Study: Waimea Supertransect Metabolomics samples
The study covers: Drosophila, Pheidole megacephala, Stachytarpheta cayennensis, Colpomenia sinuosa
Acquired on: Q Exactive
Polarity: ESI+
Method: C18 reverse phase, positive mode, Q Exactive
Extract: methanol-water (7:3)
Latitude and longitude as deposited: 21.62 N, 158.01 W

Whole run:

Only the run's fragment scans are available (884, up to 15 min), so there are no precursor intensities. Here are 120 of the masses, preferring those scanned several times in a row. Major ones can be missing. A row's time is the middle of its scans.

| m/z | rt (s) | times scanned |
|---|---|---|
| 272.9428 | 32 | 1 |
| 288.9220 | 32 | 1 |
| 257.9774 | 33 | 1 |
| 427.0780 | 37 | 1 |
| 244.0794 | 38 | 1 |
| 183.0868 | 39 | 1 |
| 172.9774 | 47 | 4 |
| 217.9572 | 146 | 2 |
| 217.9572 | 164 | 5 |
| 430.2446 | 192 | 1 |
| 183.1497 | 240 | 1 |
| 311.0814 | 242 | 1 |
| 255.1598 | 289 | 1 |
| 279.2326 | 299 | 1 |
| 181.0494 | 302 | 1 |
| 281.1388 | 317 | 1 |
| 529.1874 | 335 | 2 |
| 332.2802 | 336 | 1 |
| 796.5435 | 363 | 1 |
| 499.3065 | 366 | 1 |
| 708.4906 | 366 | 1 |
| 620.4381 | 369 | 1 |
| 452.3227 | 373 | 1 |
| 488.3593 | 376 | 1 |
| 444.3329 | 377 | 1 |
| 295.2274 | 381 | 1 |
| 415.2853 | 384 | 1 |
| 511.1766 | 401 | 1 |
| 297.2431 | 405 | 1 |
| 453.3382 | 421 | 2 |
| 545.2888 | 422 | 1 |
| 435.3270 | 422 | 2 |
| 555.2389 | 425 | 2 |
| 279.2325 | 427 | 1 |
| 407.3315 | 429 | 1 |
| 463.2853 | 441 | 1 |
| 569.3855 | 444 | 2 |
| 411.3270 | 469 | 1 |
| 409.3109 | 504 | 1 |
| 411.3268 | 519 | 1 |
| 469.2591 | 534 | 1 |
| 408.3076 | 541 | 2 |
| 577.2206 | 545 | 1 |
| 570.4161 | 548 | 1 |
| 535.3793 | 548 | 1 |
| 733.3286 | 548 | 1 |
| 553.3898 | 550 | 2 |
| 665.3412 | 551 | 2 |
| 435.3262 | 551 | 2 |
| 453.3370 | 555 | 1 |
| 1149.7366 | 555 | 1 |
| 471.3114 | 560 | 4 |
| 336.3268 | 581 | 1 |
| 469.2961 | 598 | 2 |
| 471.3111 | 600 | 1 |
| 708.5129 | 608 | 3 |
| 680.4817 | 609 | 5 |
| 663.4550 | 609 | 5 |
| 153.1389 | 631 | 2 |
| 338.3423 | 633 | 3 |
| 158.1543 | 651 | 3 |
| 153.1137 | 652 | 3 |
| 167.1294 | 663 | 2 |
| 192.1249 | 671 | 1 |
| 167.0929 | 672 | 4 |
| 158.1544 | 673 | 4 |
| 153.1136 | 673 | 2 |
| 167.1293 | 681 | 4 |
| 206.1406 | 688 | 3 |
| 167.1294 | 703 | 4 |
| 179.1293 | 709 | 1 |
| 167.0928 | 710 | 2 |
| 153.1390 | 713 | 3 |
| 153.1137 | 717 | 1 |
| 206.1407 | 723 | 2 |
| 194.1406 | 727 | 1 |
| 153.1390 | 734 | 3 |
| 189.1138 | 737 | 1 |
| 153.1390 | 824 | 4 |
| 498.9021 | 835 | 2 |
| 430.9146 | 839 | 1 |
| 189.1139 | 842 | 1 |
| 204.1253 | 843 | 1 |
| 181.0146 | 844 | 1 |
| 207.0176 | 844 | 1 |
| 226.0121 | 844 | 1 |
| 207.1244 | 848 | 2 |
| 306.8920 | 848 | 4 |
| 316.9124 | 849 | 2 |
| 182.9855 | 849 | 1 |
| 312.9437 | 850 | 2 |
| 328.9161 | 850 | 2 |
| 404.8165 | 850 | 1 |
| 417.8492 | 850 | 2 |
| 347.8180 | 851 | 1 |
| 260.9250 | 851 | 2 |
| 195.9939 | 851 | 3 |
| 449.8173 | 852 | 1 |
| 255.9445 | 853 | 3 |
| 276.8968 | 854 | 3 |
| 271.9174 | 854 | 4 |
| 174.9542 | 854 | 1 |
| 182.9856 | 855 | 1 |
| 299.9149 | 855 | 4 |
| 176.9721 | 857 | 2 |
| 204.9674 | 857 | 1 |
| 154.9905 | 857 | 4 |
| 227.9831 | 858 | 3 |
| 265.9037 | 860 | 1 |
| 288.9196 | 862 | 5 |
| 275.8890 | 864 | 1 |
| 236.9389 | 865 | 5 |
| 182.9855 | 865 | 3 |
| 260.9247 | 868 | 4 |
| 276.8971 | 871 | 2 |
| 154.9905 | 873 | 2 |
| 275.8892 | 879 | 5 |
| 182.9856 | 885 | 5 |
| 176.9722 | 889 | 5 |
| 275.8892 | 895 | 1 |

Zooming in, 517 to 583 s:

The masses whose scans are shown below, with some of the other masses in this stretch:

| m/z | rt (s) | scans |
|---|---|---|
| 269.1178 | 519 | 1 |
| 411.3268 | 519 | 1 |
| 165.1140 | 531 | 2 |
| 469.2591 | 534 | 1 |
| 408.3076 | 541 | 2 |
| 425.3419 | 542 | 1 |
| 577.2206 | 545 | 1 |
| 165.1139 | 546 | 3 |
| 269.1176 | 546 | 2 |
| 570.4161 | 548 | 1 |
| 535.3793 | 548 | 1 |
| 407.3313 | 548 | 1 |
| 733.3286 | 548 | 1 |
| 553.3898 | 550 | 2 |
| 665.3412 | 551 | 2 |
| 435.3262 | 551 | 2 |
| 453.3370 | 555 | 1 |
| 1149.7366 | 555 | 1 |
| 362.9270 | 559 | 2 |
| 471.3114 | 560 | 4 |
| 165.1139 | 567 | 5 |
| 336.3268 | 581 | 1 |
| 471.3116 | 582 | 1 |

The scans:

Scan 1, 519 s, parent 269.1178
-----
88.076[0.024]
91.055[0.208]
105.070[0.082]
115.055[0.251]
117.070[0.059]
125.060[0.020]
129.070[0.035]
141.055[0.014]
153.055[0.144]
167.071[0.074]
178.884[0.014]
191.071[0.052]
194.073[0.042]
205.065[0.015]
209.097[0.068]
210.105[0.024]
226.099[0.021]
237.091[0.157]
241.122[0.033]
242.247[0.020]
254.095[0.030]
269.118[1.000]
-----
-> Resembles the [M+H]+ spectrum of Obtusaquinone (COC1=CC(=O)C(O)=CC1=CC=Cc1ccccc1, m/z 255.1016); the precursor differs by +CH2. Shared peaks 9, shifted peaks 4. Likely C17H16O3, observed as [M+H]+. The scaffold is a hypothesis.

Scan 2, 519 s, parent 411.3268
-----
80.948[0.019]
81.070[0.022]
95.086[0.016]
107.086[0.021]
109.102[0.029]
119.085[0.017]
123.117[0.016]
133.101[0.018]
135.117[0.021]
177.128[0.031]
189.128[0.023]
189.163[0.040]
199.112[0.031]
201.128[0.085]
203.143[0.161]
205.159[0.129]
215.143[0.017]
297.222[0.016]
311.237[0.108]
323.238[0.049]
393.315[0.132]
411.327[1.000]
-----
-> The ion is C28H43O2+.

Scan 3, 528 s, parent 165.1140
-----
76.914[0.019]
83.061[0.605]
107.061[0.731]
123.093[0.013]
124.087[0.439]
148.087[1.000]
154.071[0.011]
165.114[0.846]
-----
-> Peaks explained: 148.087 C8H10N3+, 124.087 C6H10N3+, 107.061 C6H7N2+, 83.061 C4H7N2+. The ion is C8H13N4+.

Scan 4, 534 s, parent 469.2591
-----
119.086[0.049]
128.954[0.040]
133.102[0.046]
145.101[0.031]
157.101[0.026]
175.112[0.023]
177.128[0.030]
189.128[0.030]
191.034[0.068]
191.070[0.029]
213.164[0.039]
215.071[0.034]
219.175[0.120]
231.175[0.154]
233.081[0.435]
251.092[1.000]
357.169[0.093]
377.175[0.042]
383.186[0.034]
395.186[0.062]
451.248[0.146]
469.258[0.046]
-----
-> Fragment formulas: 251.092 C13H15O5+, 233.081 C13H13O4+, 231.175 C16H23O+. The ion is C28H37O6+.
Candidates for C28H36O6 [M+H]+, with the chance of each: Eucalyptal C, C=C1CCC(=C(C)C)C2C3Oc4c(C=O)c(O)c(C=O)c(O)c4C(CC(C)C)C3(C)CCC12O, p=8%; C=C1CCC2C(C3C1CC(=O)C3(C)C(CC(C)C)c1c(O)c(C=O)c(O)c(C=O)c1O)C2(C)C, p=4%; C=C1CCC2C(C3Oc4c(C=O)c(O)c(C(=O)CC(C)C)c(O)c4CC3(C)CCC1=O)C2(C)C, p=3%; none of these, p=85%

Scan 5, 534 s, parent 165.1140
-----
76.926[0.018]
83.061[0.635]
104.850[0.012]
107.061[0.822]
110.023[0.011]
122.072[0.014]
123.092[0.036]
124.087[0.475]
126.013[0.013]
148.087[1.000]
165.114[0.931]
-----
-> The ion is C8H13N4+.

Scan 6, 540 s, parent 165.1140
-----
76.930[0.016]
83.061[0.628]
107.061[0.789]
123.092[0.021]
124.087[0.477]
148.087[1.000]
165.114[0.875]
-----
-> The ion is C8H13N4+.

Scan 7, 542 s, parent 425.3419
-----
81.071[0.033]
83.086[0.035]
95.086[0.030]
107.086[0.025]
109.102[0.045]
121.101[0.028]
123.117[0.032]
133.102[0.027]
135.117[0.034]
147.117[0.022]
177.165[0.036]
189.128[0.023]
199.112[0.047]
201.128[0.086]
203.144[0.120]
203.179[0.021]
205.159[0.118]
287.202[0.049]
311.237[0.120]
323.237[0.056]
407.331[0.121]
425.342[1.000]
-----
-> Assigned ions: 407.331 C29H43O+, 311.237 C22H31O+, 203.144 C14H19O+. Ion C29H45O2+, likely [M+H]+ of C29H44O2; structure open.

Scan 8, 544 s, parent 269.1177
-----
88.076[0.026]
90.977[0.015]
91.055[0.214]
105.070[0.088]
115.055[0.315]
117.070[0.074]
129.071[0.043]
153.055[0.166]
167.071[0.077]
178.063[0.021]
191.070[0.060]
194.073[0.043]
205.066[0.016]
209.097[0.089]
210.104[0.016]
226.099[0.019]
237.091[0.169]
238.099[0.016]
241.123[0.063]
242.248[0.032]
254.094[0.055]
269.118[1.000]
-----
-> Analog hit: Obtusaquinone | COC1=CC(=O)C(O)=CC1=CC=Cc1ccccc1 | [M+H]+ | delta +14.0157 | +CH2. 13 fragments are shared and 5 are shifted. Likely C17H16O3, observed as [M+H]+. The link is tentative.

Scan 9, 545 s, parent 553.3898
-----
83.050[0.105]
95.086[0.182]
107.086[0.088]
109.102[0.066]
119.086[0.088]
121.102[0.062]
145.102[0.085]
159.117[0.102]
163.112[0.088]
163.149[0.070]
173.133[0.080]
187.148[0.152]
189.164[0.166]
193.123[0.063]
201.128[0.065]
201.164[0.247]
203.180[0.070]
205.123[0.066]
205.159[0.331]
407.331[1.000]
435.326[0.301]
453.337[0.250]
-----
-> Ion C35H53O5+, likely [M+H]+ of C35H52O5; structure open. Class: Prenol lipids.
Candidates for C35H52O5 [M+H]+, with the chance of each: Rehmannic acid, CC=C(C)C(=O)OC1CC(C)(C)CC2C3=CCC4C5(C)CCC(=O)C(C)(C)C5CCC4(C)C3(C)CCC12C(=O)O, p=21%; Lantadene B, CC(C)=CC(=O)OC1CC(C)(C)CC2C3=CCC4C5(C)CCC(=O)C(C)(C)C5CCC4(C)C3(C)CCC12C(=O)O, p=5%; none of these, p=74%

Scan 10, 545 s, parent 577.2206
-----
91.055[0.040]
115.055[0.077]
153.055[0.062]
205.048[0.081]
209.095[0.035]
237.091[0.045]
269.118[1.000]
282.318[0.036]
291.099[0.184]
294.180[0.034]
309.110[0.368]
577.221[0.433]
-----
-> Ion C34H34NaO7+, likely [M+Na]+ of C34H34O7; structure open.
Candidates for C34H34O7 [M+Na]+, with the chance of each: COc1cc(OC)c2c(c1)OC(c1ccccc1)CC2OC1CC(c2ccccc2)Oc2cc(OC)cc(OC)c21 (in silico), p=14%; COc1cc(O)c(C(C=Cc2ccccc2)OC(C=Cc2ccccc2)c2c(O)cc(OC)cc2OC)c(OC)c1 (in silico), p=4%; none of these, p=82%

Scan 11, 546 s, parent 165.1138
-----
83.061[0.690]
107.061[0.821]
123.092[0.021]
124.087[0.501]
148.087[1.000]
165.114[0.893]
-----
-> The ion is C8H13N4+.

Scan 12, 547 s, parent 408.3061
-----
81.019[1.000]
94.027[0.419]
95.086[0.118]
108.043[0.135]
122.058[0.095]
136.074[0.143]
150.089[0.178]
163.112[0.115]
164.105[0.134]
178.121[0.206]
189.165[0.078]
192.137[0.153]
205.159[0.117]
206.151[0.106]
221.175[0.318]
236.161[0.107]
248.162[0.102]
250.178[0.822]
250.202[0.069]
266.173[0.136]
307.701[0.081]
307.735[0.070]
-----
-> By mass alone: 95.086 C7H11+.

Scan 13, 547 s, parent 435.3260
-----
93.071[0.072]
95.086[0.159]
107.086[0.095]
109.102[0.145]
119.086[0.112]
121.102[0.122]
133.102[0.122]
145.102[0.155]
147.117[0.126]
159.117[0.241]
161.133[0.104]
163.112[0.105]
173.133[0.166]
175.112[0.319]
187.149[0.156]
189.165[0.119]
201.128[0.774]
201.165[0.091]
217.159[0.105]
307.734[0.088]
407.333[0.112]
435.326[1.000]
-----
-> Peaks explained: 201.128 C14H17O+, 175.112 C12H15O+. The ion is C30H43O2+.

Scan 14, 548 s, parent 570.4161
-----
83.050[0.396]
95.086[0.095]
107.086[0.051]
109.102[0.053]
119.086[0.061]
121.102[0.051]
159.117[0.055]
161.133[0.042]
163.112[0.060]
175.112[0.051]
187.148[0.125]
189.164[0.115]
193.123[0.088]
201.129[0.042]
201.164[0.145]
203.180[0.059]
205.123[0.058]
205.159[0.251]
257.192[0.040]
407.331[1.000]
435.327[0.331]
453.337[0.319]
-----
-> Comes out with scan 9, and the two masses fit one molecule, C35H52O5, as [M+H]+ there and [M+NH4]+ here. That would make the ion C35H56NO5+.
Candidates for C35H52O5 [M+NH4]+, with the chance of each: Lantadene B, CC(C)=CC(=O)OC1CC(C)(C)CC2C3=CCC4C5(C)CCC(=O)C(C)(C)C5CCC4(C)C3(C)CCC12C(=O)O, p=36%; Rehmannic acid, CC=C(C)C(=O)OC1CC(C)(C)CC2C3=CCC4C5(C)CCC(=O)C(C)(C)C5CCC4(C)C3(C)CCC12C(=O)O, p=18%; CC(C)=CC(=O)OC1CC2(C)C(=CCC3C4(C)CCC(=O)C(C)(C)C4CCC32C)C2CC(C)(C)CCC12C(=O)O, p=9%; none of these, p=37%

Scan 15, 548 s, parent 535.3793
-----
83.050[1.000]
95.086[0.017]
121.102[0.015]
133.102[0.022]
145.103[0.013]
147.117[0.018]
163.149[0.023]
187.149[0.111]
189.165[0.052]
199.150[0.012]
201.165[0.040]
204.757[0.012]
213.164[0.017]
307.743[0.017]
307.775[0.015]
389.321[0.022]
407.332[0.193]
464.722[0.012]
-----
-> The ion is C35H51O4+. Class: Prenol lipids.

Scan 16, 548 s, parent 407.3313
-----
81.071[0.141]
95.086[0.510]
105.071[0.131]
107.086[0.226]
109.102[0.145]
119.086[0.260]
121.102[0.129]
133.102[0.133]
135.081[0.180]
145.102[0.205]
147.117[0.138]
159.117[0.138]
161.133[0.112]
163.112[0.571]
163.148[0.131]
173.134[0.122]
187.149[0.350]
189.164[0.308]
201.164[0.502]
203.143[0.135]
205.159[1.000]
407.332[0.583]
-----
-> The ion is C29H43O+.

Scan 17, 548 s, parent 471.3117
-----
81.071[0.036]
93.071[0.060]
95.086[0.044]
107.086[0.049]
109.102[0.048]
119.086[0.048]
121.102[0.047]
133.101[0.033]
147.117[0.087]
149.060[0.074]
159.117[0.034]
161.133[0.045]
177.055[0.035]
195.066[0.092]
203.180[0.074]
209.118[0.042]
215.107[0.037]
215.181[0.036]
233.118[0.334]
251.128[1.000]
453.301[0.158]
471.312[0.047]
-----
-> The ion is C29H43O5+.

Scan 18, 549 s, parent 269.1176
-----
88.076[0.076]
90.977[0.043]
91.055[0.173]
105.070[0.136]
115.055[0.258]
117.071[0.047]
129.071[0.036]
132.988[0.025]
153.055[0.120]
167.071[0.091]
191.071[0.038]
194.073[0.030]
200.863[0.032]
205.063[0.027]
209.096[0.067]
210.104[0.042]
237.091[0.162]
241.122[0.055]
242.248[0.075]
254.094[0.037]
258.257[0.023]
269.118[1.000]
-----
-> The ion is C17H17O3+.

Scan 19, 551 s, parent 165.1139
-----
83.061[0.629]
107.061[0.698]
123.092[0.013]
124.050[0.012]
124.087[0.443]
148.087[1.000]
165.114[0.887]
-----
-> The ion is C8H13N4+.

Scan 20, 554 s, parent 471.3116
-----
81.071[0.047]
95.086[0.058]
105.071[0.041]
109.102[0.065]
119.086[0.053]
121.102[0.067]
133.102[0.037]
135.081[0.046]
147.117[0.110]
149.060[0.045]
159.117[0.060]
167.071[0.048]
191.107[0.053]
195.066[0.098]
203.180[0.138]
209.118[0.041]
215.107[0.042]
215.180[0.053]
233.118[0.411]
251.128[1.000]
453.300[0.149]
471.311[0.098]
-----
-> Fragments: 453.300 C29H41O4+, 251.128 C14H19O4+, 233.118 C14H17O3+, 203.180 C15H23+, 195.066 C10H11O4+, 147.117 C11H15+. The ion is C29H43O5+.

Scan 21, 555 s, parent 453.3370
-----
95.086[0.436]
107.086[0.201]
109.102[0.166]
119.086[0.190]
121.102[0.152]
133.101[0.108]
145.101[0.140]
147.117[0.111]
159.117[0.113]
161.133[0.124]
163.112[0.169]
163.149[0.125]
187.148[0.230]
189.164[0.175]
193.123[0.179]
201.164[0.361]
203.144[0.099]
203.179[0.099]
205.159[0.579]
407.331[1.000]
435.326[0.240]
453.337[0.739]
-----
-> The ion is C30H45O3+. Class: Prenol lipids.

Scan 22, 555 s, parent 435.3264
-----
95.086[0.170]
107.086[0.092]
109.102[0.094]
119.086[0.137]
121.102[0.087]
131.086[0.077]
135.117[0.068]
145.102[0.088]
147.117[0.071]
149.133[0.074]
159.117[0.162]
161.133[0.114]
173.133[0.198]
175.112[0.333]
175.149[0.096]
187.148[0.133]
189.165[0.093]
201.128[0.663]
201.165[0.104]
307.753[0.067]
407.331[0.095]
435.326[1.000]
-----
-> Fragment formulas: 201.128 C14H17O+, 175.112 C12H15O+, 173.133 C13H17+. The ion is C30H43O2+.

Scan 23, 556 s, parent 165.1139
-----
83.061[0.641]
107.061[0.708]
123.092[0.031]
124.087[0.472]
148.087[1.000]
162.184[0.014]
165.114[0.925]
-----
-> The ion is C8H13N4+.

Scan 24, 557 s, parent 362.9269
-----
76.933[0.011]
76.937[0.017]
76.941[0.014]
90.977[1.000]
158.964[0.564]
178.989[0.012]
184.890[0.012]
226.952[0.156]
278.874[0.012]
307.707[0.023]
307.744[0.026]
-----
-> Reads as salt cluster ion.

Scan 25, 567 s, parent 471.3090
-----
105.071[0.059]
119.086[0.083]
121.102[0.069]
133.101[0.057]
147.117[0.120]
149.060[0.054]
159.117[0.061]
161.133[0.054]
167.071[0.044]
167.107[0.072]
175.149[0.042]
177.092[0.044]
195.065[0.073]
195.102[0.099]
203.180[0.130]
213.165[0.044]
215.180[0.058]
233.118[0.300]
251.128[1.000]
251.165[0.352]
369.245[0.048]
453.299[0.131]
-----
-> The ion is C29H43O5+.

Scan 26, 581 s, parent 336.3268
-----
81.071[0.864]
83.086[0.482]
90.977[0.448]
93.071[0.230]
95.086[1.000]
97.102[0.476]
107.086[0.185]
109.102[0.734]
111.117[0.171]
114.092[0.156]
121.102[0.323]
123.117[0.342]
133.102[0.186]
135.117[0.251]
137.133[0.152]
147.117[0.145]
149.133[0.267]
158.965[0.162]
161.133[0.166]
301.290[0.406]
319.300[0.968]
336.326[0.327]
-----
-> Fragment formulas: 319.300 C22H39O+, 109.102 C8H13+, 97.102 C7H13+, 95.086 C7H11+, 83.086 C6H11+, 81.071 C6H9+. Ion C22H42NO+, likely [M+H]+ of C22H41NO; structure open.

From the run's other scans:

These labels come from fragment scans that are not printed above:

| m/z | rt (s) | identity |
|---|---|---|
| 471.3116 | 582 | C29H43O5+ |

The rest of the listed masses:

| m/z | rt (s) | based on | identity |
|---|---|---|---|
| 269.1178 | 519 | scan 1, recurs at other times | probably C17H16O3 [M+H]+ (perhaps background, or a peak's tail) |
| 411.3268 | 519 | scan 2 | C28H43O2+ |
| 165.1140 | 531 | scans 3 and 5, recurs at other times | C8H13N4+ (perhaps background, or a peak's tail) |
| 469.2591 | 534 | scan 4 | C28H37O6+ |
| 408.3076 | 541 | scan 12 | unassigned |
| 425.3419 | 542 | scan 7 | probably C29H44O2 [M+H]+ |
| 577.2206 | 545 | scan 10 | probably C34H34O7 [M+Na]+ |
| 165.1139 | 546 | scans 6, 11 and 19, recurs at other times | C8H13N4+ (perhaps background, or a peak's tail) |
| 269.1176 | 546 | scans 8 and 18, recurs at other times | probably C17H16O3 [M+H]+ (perhaps background, or a peak's tail) |
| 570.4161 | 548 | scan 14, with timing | probably [M+NH4]+ of the molecule that gives 553.3898 (C35H52O5) |
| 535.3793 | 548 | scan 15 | C35H51O4+ |
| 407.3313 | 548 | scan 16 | C29H43O+ |
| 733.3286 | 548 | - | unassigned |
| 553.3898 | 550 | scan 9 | probably C35H52O5 [M+H]+ |
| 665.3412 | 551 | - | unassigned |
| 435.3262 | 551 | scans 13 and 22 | C30H43O2+ |
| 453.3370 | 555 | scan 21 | C30H45O3+ |
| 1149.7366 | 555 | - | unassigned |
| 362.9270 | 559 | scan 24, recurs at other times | probably a salt cluster ion (perhaps background, or a peak's tail) |
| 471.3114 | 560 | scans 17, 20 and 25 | C29H43O5+ |
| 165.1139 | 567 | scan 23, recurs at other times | C8H13N4+ (perhaps background, or a peak's tail) |
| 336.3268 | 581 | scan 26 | probably C22H41NO [M+H]+ |

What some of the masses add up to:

- At 550 s, 2 masses probably come from one molecule, C35H52O5: 553.3898 [M+H]+ and 570.4161 [M+NH4]+.